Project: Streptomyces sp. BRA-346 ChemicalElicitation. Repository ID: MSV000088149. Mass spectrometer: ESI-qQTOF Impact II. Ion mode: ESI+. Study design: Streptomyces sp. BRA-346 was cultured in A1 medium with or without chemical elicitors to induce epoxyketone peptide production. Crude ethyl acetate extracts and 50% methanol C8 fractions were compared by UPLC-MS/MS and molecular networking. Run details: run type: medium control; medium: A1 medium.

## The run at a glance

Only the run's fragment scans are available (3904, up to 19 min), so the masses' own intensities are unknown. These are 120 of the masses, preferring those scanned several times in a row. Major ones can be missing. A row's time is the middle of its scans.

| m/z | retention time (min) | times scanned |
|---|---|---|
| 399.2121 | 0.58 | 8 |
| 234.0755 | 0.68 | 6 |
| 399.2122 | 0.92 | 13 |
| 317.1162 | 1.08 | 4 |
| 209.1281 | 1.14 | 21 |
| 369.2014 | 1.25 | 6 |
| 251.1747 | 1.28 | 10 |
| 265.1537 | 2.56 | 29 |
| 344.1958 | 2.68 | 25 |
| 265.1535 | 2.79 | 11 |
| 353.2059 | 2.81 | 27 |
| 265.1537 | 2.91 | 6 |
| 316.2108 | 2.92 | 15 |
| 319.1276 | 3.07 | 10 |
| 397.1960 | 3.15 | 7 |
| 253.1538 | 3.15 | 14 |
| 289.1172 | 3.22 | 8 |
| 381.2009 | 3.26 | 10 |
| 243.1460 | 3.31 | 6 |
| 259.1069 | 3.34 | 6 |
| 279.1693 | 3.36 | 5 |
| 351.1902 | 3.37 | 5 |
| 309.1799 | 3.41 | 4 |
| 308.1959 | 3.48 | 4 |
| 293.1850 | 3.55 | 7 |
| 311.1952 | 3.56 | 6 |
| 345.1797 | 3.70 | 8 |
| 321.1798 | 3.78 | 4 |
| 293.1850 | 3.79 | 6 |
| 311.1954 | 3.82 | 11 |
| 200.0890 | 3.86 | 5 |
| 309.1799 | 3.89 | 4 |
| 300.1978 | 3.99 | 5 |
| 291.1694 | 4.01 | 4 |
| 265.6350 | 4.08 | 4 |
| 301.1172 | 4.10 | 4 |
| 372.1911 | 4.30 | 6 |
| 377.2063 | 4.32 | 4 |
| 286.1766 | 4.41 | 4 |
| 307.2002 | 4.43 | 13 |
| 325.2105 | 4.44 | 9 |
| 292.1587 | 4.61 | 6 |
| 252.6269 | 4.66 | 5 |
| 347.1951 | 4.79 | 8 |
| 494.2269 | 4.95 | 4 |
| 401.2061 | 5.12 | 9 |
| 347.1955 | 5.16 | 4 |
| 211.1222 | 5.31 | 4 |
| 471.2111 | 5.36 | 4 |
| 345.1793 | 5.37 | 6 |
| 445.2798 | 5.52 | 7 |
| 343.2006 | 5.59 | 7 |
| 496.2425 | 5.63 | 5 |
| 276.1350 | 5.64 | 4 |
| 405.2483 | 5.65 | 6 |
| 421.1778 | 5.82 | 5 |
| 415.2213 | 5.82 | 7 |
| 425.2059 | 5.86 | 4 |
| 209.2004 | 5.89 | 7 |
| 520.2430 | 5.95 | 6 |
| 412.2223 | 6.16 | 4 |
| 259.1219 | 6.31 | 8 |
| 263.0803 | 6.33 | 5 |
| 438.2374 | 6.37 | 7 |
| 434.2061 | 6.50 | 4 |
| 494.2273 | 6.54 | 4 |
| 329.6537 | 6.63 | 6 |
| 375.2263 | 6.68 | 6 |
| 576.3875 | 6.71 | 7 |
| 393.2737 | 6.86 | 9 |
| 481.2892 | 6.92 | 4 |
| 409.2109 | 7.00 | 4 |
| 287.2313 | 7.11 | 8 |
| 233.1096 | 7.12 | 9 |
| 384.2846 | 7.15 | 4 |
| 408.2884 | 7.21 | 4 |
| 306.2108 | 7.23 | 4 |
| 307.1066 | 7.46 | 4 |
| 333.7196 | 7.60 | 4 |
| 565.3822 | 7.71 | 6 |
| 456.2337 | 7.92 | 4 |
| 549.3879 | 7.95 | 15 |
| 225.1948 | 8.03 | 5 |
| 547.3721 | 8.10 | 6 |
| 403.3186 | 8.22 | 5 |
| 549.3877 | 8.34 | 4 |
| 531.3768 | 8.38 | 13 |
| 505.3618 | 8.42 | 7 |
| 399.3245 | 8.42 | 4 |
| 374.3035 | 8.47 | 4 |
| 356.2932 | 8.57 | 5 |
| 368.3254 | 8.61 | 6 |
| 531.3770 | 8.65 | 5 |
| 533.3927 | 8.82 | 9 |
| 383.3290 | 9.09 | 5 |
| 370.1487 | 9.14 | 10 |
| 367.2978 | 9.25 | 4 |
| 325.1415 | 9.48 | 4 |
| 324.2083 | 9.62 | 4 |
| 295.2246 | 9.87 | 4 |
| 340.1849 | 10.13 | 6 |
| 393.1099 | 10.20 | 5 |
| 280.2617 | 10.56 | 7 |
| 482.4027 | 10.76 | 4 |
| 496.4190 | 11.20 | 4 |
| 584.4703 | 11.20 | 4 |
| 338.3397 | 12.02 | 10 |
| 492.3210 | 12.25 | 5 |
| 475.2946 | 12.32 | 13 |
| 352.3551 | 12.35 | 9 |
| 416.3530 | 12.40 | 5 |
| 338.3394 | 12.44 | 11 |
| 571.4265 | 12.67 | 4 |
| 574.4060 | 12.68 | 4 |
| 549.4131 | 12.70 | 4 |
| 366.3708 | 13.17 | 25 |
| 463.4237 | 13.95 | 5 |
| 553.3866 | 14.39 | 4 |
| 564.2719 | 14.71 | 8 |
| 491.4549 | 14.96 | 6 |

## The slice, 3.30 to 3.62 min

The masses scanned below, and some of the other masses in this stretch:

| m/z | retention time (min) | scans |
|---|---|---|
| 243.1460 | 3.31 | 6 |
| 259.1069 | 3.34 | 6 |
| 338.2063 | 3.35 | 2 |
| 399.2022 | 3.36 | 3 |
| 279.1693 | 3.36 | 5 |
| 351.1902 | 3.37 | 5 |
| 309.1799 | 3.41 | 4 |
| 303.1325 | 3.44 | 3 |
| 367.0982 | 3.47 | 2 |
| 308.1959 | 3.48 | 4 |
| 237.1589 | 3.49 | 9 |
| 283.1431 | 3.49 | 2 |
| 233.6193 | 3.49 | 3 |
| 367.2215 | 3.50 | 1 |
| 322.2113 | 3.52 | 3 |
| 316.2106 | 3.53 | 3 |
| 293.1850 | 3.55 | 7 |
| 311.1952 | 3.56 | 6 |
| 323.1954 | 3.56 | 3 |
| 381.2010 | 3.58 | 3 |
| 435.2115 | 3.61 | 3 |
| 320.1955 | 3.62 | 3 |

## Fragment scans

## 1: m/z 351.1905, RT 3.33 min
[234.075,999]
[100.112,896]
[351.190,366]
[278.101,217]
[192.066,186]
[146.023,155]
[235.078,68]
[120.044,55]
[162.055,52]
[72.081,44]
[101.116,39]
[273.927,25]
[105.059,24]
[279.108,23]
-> Tentatively CCN(CC)CCOC(=O)c1ccc(NC(=O)CCC(=O)OC)cc1 or a related isomer (C18H26N2O5, [M+H]+). Class: Benzene and substituted derivatives.
Peaks:
m/z 72.081 C4H10N+
m/z 100.112 C6H14N+
m/z 162.055 C9H8NO2+
m/z 192.066 C10H10NO3+
m/z 234.075 C12H12NO4+
m/z 278.101 C14H16NO5+
m/z 351.190 C18H27N2O5+ precursor

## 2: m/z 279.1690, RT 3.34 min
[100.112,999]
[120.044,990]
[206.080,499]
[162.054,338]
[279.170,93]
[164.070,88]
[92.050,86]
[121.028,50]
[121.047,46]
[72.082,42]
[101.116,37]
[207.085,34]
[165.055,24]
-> Tentatively 2-(diethylamino)ethyl 4-acetamidobenzoate, CCN(CC)CCOC(=O)c1ccc(NC(C)=O)cc1 (C15H22N2O3, [M+H]+). Class: Benzene and substituted derivatives.
Peaks:
m/z 92.050 C6H6N+
m/z 100.112 C6H14N+
m/z 121.028 C7H5O2+
m/z 162.054 C9H8NO2+
m/z 164.070 C9H10NO2+
m/z 206.080 C11H12NO3+
m/z 279.170 C15H23N2O3+ precursor
Structure candidates for C15H22N2O3 [M+H]+, most likely first:
2-(diethylamino)ethyl 4-acetamidobenzoate, CCN(CC)CCOC(=O)c1ccc(NC(C)=O)cc1 (0.55)
other (0.45)

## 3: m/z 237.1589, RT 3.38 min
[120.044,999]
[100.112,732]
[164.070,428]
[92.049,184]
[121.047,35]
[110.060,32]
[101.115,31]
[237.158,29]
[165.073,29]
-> [M+H]+ of Procaine (C13H20N2O2); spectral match. O(CCN(CC)CC)C(=O)c1ccc(N)cc1. (Benzenoids / Benzene and substituted derivatives).
Peaks:
m/z 92.049 C6H6N+
m/z 100.112 C6H14N+
m/z 164.070 C9H10NO2+ (*CCOC(=O)c1ccc(N)cc1)
m/z 237.158 C13H21N2O2+ precursor

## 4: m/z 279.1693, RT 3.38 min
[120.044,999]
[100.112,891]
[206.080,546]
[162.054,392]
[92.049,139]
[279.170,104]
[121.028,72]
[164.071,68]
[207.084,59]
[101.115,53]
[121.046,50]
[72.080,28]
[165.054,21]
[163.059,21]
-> Tentatively 2-(diethylamino)ethyl 4-acetamidobenzoate, CCN(CC)CCOC(=O)c1ccc(NC(C)=O)cc1 (C15H22N2O3, [M+H]+). Class: Benzene and substituted derivatives.
Peaks:
m/z 92.049 C6H6N+
m/z 100.112 C6H14N+
m/z 121.028 C7H5O2+
m/z 162.054 C9H8NO2+
m/z 164.071 C9H10NO2+
m/z 206.080 C11H12NO3+
m/z 279.170 C15H23N2O3+ precursor
Structure candidates for C15H22N2O3 [M+H]+, most likely first:
2-(diethylamino)ethyl 4-acetamidobenzoate, CCN(CC)CCOC(=O)c1ccc(NC(C)=O)cc1 (0.55)
other (0.45)

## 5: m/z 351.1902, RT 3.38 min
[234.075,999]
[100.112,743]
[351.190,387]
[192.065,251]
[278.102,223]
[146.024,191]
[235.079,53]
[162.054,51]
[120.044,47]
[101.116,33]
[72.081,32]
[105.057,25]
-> Tentatively CCN(CC)CCOC(=O)c1ccc(NC(=O)CCC(=O)OC)cc1 or a related isomer (C18H26N2O5, [M+H]+). Class: Benzene and substituted derivatives.
Peaks:
m/z 100.112 C6H14N+
m/z 162.054 C9H8NO2+
m/z 192.065 C10H10NO3+
m/z 234.075 C12H12NO4+
m/z 278.102 C14H16NO5+
m/z 351.190 C18H27N2O5+ precursor

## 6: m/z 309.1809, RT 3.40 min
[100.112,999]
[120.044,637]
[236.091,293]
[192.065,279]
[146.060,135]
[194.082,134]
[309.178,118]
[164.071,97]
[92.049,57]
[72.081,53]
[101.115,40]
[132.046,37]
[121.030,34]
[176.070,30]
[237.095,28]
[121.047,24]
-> Likely formula C16H24N2O4 ([M+H]+, ion C16H25N2O4+). Class: Benzene and substituted derivatives.
Peaks:
m/z 72.081 C4H10N+
m/z 92.049 C6H6N+
m/z 100.112 C6H14N+
m/z 146.060 C9H8NO+
m/z 192.065 C10H10NO3+
m/z 236.091 C12H14NO4+
m/z 309.178 C16H25N2O4+ precursor
Structure candidates for C16H24N2O4 [M+H]+, most likely first:
CCN(CC)CCOC(=O)c1ccc(NC(=O)C(C)O)cc1 (in silico) (0.22)
other (0.78)

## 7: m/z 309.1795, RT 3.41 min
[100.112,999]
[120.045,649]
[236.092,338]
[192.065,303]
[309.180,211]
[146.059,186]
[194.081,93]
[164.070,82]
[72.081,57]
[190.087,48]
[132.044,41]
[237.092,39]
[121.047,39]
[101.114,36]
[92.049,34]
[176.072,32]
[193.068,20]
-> Likely formula C16H24N2O4 ([M+H]+, ion C16H25N2O4+). Class: Benzene and substituted derivatives.
Peaks:
m/z 72.081 C4H10N+
m/z 100.112 C6H14N+
m/z 132.044 C8H6NO+
m/z 146.059 C9H8NO+
m/z 164.070 C9H10NO2+
m/z 190.087 C11H12NO2+
m/z 192.065 C10H10NO3+
m/z 194.081 C10H12NO3+
m/z 236.092 C12H14NO4+
m/z 309.180 C16H25N2O4+ precursor
Structure candidates for C16H24N2O4 [M+H]+, most likely first:
CCN(CC)CCOC(=O)c1ccc(NC(=O)C(C)O)cc1 (in silico) (0.22)
other (0.78)

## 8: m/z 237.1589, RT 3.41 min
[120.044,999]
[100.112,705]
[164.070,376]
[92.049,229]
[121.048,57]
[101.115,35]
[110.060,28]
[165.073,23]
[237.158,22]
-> Level 2: Procaine | C13H20N2O2 | [M+H]+ | CCN(CC)CCOC(=O)c1ccc(N)cc1. (Benzenoids > Benzene and substituted derivatives).
Peaks:
m/z 92.049 C6H6N+
m/z 100.112 C6H14N+
m/z 164.070 C9H10NO2+ (*CCOC(=O)c1ccc(N)cc1)
m/z 237.158 C13H21N2O2+ precursor

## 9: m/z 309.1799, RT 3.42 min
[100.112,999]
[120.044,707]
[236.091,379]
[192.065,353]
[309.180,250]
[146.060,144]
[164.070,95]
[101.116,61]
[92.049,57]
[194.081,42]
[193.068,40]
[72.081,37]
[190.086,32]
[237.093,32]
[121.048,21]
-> Likely formula C16H24N2O4 ([M+H]+, ion C16H25N2O4+). Class: Benzene and substituted derivatives.
Peaks:
m/z 92.049 C6H6N+
m/z 100.112 C6H14N+
m/z 146.060 C9H8NO+
m/z 164.070 C9H10NO2+
m/z 192.065 C10H10NO3+
m/z 194.081 C10H12NO3+
m/z 236.091 C12H14NO4+
m/z 309.180 C16H25N2O4+ precursor
Structure candidates for C16H24N2O4 [M+H]+, most likely first:
CCN(CC)CCOC(=O)c1ccc(NC(=O)C(C)O)cc1 (in silico) (0.22)
other (0.78)

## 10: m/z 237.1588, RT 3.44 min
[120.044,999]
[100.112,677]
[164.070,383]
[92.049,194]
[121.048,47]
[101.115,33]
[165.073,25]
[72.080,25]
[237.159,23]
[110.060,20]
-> Neutral formula C13H20N2O2 ([M+H]+); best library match Procaine, SMILES CCN(CC)CCOC(=O)c1ccc(N)cc1. Belongs to Benzenoids > Benzene and substituted derivatives.
Peaks:
m/z 72.080 C4H10N+ (*N(CC)CC)
m/z 92.049 C6H6N+
m/z 100.112 C6H14N+
m/z 164.070 C9H10NO2+ (*CCOC(=O)c1ccc(N)cc1)
m/z 237.159 C13H21N2O2+ precursor

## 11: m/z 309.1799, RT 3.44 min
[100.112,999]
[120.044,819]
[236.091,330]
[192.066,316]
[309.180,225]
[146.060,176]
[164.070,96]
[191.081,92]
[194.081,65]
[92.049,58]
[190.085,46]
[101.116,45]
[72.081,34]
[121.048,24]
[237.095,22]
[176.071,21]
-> Likely formula C16H24N2O4 ([M+H]+, ion C16H25N2O4+). Class: Benzene and substituted derivatives.
Peaks:
m/z 92.049 C6H6N+
m/z 100.112 C6H14N+
m/z 146.060 C9H8NO+
m/z 164.070 C9H10NO2+
m/z 190.085 C11H12NO2+
m/z 191.081 C10H11N2O2+
m/z 192.066 C10H10NO3+
m/z 194.081 C10H12NO3+
m/z 236.091 C12H14NO4+
m/z 309.180 C16H25N2O4+ precursor
Structure candidates for C16H24N2O4 [M+H]+, most likely first:
CCN(CC)CCOC(=O)c1ccc(NC(=O)C(C)O)cc1 (in silico) (0.22)
other (0.78)

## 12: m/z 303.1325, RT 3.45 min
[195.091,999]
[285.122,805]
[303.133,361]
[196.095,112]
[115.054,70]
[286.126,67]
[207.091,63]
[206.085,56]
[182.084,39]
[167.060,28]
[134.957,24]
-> Tentatively Aspergillspin B, OCC(O)C(O)CC(O)c1nccc2c1[nH]c1ccccc12 (C16H18N2O4, [M+H]+). Class: Harmala alkaloids.
Peaks:
m/z 115.054 C9H7+
m/z 195.091 C13H11N2+
m/z 207.091 C14H11N2+
m/z 285.122 C16H17N2O3+
m/z 303.133 C16H19N2O4+ precursor
Structure candidates for C16H18N2O4 [M+H]+, most likely first:
Aspergillspin B, OCC(O)C(O)CC(O)c1nccc2c1[nH]c1ccccc12 (0.61)
other (0.39)

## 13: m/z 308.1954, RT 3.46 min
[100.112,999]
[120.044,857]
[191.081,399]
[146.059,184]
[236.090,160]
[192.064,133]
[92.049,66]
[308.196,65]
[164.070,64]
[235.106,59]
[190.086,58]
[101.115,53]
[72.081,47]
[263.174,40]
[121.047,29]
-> Likely formula C16H25N3O3 ([M+H]+, ion C16H26N3O3+). Class: Benzene and substituted derivatives.
Peaks:
m/z 72.081 C4H10N+
m/z 92.049 C6H6N+
m/z 100.112 C6H14N+
m/z 146.059 C9H8NO+
m/z 164.070 C9H10NO2+
m/z 190.086 C11H12NO2+
m/z 191.081 C10H11N2O2+
m/z 192.064 C10H10NO3+
m/z 235.106 C12H15N2O3+
m/z 263.174 C15H23N2O2+
m/z 308.196 C16H26N3O3+ precursor
Structure candidates for C16H25N3O3 [M+H]+, most likely first:
CCN(CC)CCOC(=O)c1ccc(NC(=O)C(C)N)cc1 (in silico) (0.21)
other (0.79)

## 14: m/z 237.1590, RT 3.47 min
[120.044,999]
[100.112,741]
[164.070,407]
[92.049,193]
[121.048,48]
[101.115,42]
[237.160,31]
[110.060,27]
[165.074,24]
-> [M+H]+ of Procaine (C13H20N2O2); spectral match. O=C(OCCN(CC)CC)c1ccc(N)cc1. Class: Benzene and substituted derivatives.
Peaks:
m/z 92.049 C6H6N+
m/z 100.112 C6H14N+
m/z 164.070 C9H10NO2+ (*CCOC(=O)c1ccc(N)cc1)
m/z 237.160 C13H21N2O2+ precursor

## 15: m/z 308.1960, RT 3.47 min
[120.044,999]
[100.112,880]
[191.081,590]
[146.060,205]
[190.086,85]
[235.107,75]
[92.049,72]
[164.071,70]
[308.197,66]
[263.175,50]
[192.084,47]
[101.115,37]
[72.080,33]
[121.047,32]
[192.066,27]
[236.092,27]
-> Likely formula C16H25N3O3 ([M+H]+, ion C16H26N3O3+). Class: Benzene and substituted derivatives.
Peaks:
m/z 92.049 C6H6N+
m/z 100.112 C6H14N+
m/z 146.060 C9H8NO+
m/z 164.071 C9H10NO2+
m/z 190.086 C11H12NO2+
m/z 191.081 C10H11N2O2+
m/z 235.107 C12H15N2O3+
m/z 263.175 C15H23N2O2+
m/z 308.197 C16H26N3O3+ precursor
Structure candidates for C16H25N3O3 [M+H]+, most likely first:
CCN(CC)CCOC(=O)c1ccc(NC(=O)C(C)N)cc1 (in silico) (0.21)
other (0.79)

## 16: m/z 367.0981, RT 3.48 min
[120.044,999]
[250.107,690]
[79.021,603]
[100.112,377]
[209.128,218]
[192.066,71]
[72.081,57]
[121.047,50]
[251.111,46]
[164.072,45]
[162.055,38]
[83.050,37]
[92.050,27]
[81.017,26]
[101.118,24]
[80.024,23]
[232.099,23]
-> Small ions: 100.112 C6H14N+, 72.081 C4H10N+.

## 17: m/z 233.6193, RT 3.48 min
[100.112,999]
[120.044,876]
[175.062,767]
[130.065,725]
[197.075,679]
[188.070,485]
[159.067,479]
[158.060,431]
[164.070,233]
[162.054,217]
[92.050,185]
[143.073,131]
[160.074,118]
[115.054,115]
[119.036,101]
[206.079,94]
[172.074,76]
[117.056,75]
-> No annotation.

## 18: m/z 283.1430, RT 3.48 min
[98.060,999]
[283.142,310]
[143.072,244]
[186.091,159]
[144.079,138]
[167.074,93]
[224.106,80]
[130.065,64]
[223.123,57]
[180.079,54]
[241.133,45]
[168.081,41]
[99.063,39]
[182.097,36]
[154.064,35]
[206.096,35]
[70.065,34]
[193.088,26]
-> Ion formula probably C17H19N2O2+.
Peaks:
m/z 98.060 C5H8NO+
m/z 130.065 C9H8N+
m/z 144.079 C10H10N+
m/z 168.081 C12H10N+
m/z 180.079 C13H10N+
m/z 186.091 C12H12NO+
m/z 223.123 C15H15N2+
m/z 224.106 C15H14NO+
m/z 241.133 C15H17N2O+
m/z 283.142 C17H19N2O2+ precursor

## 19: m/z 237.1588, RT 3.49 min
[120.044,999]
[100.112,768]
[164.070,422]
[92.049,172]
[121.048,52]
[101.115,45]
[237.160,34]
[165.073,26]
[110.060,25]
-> C13H20N2O2, seen as [M+H]+. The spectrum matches Procaine, CCN(CC)CCOC(=O)c1ccc(N)cc1 (MSI level 2). Belongs to Benzenoids > Benzene and substituted derivatives.
Peaks:
m/z 92.049 C6H6N+
m/z 100.112 C6H14N+
m/z 164.070 C9H10NO2+ (*CCOC(=O)c1ccc(N)cc1)
m/z 237.160 C13H21N2O2+ precursor

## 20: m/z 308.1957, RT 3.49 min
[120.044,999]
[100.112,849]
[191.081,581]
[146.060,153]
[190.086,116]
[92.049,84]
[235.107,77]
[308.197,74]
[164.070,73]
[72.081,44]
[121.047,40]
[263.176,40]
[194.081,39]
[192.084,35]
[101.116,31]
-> Likely formula C16H25N3O3 ([M+H]+, ion C16H26N3O3+). Class: Benzene and substituted derivatives.
Peaks:
m/z 72.081 C4H10N+
m/z 92.049 C6H6N+
m/z 100.112 C6H14N+
m/z 146.060 C9H8NO+
m/z 164.070 C9H10NO2+
m/z 190.086 C11H12NO2+
m/z 191.081 C10H11N2O2+
m/z 235.107 C12H15N2O3+
m/z 263.176 C15H23N2O2+
m/z 308.197 C16H26N3O3+ precursor
Structure candidates for C16H25N3O3 [M+H]+, most likely first:
CCN(CC)CCOC(=O)c1ccc(NC(=O)C(C)N)cc1 (in silico) (0.21)
other (0.79)

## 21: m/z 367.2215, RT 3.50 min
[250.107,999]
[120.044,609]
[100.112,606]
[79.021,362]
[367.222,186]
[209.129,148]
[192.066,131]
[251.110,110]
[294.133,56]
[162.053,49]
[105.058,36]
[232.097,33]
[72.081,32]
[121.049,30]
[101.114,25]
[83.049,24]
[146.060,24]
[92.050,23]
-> Ion formula probably C19H31N2O5+.
Peaks:
m/z 100.112 C6H14N+
m/z 162.053 C9H8NO2+
m/z 209.129 C11H17N2O2+
m/z 250.107 C13H16NO4+
m/z 294.133 C15H20NO5+
m/z 367.222 C19H31N2O5+ precursor

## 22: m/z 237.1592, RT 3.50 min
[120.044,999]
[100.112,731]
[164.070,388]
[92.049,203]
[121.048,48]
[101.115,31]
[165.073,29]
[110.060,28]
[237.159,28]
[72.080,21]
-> [M+H]+ of Procaine (C13H20N2O2); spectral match. Nc1ccc(C(=O)OCCN(CC)CC)cc1. (Benzenoids / Benzene and substituted derivatives).
Peaks:
m/z 72.080 C4H10N+ (*N(CC)CC)
m/z 92.049 C6H6N+
m/z 100.112 C6H14N+
m/z 164.070 C9H10NO2+ (*CCOC(=O)c1ccc(N)cc1)
m/z 237.159 C13H21N2O2+ precursor

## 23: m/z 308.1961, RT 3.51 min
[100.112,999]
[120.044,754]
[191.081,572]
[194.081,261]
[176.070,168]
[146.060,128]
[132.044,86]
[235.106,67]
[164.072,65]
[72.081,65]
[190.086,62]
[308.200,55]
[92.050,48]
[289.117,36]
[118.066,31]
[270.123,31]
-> Likely formula C16H25N3O3 ([M+H]+, ion C16H26N3O3+). Class: Benzene and substituted derivatives.
Peaks:
m/z 72.081 C4H10N+
m/z 92.050 C6H6N+
m/z 100.112 C6H14N+
m/z 132.044 C8H6NO+
m/z 146.060 C9H8NO+
m/z 176.070 C10H10NO2+
m/z 190.086 C11H12NO2+
m/z 191.081 C10H11N2O2+
m/z 194.081 C10H12NO3+
m/z 235.106 C12H15N2O3+
Structure candidates for C16H25N3O3 [M+H]+, most likely first:
CCN(CC)CCOC(=O)c1ccc(NC(=O)C(C)N)cc1 (in silico) (0.21)
other (0.79)

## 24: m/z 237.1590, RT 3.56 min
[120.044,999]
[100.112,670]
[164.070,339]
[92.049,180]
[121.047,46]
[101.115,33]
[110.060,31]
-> [M+H]+, C13H20N2O2, CCN(CC)CCOC(=O)c1ccc(N)cc1, Procaine [level 2]. (Benzenoids / Benzene and substituted derivatives).
Peaks:
m/z 92.049 C6H6N+
m/z 100.112 C6H14N+
m/z 164.070 C9H10NO2+ (*CCOC(=O)c1ccc(N)cc1)

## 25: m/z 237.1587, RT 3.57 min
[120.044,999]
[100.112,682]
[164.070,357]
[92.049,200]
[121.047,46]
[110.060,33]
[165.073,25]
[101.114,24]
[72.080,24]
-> [M+H]+ of Procaine (C13H20N2O2); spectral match. CCN(CC)CCOC(=O)c1ccc(N)cc1. (Benzenoids / Benzene and substituted derivatives).
Peaks:
m/z 72.080 C4H10N+ (*N(CC)CC)
m/z 92.049 C6H6N+
m/z 100.112 C6H14N+
m/z 164.070 C9H10NO2+ (*CCOC(=O)c1ccc(N)cc1)

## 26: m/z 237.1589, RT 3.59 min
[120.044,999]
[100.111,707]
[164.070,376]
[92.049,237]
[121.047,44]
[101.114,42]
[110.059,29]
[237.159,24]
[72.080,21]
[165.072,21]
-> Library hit: Procaine; C13H20N2O2; [M+H]+; CCN(CC)CCOC(=O)c1ccc(N)cc1. Belongs to Benzene and substituted derivatives.
Peaks:
m/z 72.080 C4H10N+ (*N(CC)CC)
m/z 92.049 C6H6N+
m/z 100.111 C6H14N+
m/z 164.070 C9H10NO2+ (*CCOC(=O)c1ccc(N)cc1)
m/z 237.159 C13H21N2O2+ precursor

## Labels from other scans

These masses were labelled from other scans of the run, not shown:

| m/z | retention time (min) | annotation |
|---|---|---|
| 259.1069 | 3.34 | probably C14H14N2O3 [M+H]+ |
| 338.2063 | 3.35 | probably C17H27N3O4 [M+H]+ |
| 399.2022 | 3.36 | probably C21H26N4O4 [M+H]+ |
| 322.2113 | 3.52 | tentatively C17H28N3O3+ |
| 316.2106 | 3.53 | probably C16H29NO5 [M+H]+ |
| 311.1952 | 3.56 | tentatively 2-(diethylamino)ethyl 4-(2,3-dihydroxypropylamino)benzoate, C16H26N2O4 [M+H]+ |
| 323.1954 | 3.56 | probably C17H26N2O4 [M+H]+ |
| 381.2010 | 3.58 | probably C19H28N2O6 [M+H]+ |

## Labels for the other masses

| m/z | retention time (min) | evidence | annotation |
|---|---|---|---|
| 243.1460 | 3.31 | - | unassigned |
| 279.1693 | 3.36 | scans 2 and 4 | tentatively 2-(diethylamino)ethyl 4-acetamidobenzoate, C15H22N2O3 [M+H]+ |
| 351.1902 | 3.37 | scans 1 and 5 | tentatively CCN(CC)CCOC(=O)c1ccc(NC(=O)CCC(=O)OC)cc1 or an isomer, C18H26N2O5 [M+H]+ |
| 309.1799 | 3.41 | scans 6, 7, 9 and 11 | probably C16H24N2O4 [M+H]+ |
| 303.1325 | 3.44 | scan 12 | tentatively Aspergillspin B, C16H18N2O4 [M+H]+ |
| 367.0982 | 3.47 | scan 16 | unassigned |
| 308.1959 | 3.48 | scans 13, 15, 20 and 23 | probably C16H25N3O3 [M+H]+ |
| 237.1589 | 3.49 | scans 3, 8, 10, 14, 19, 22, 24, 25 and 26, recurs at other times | putatively Procaine, C13H20N2O2 [M+H]+ (perhaps background, or a peak's tail) |
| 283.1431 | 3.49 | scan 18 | tentatively C17H19N2O2+ |
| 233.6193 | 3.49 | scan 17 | unassigned |
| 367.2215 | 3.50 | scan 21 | tentatively C19H31N2O5+ |
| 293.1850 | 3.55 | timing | probably [M+H-H2O]+ of the molecule that gives 311.1952 (C16H26N2O4) |
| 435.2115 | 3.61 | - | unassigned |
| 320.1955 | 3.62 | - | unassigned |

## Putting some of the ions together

- At 3.56 min, 2 masses probably come from one molecule, tentatively 2-(diethylamino)ethyl 4-(2,3-dihydroxypropylamino)benzoate (C16H26N2O4): 311.1952 [M+H]+ and 293.1850 [M+H-H2O]+.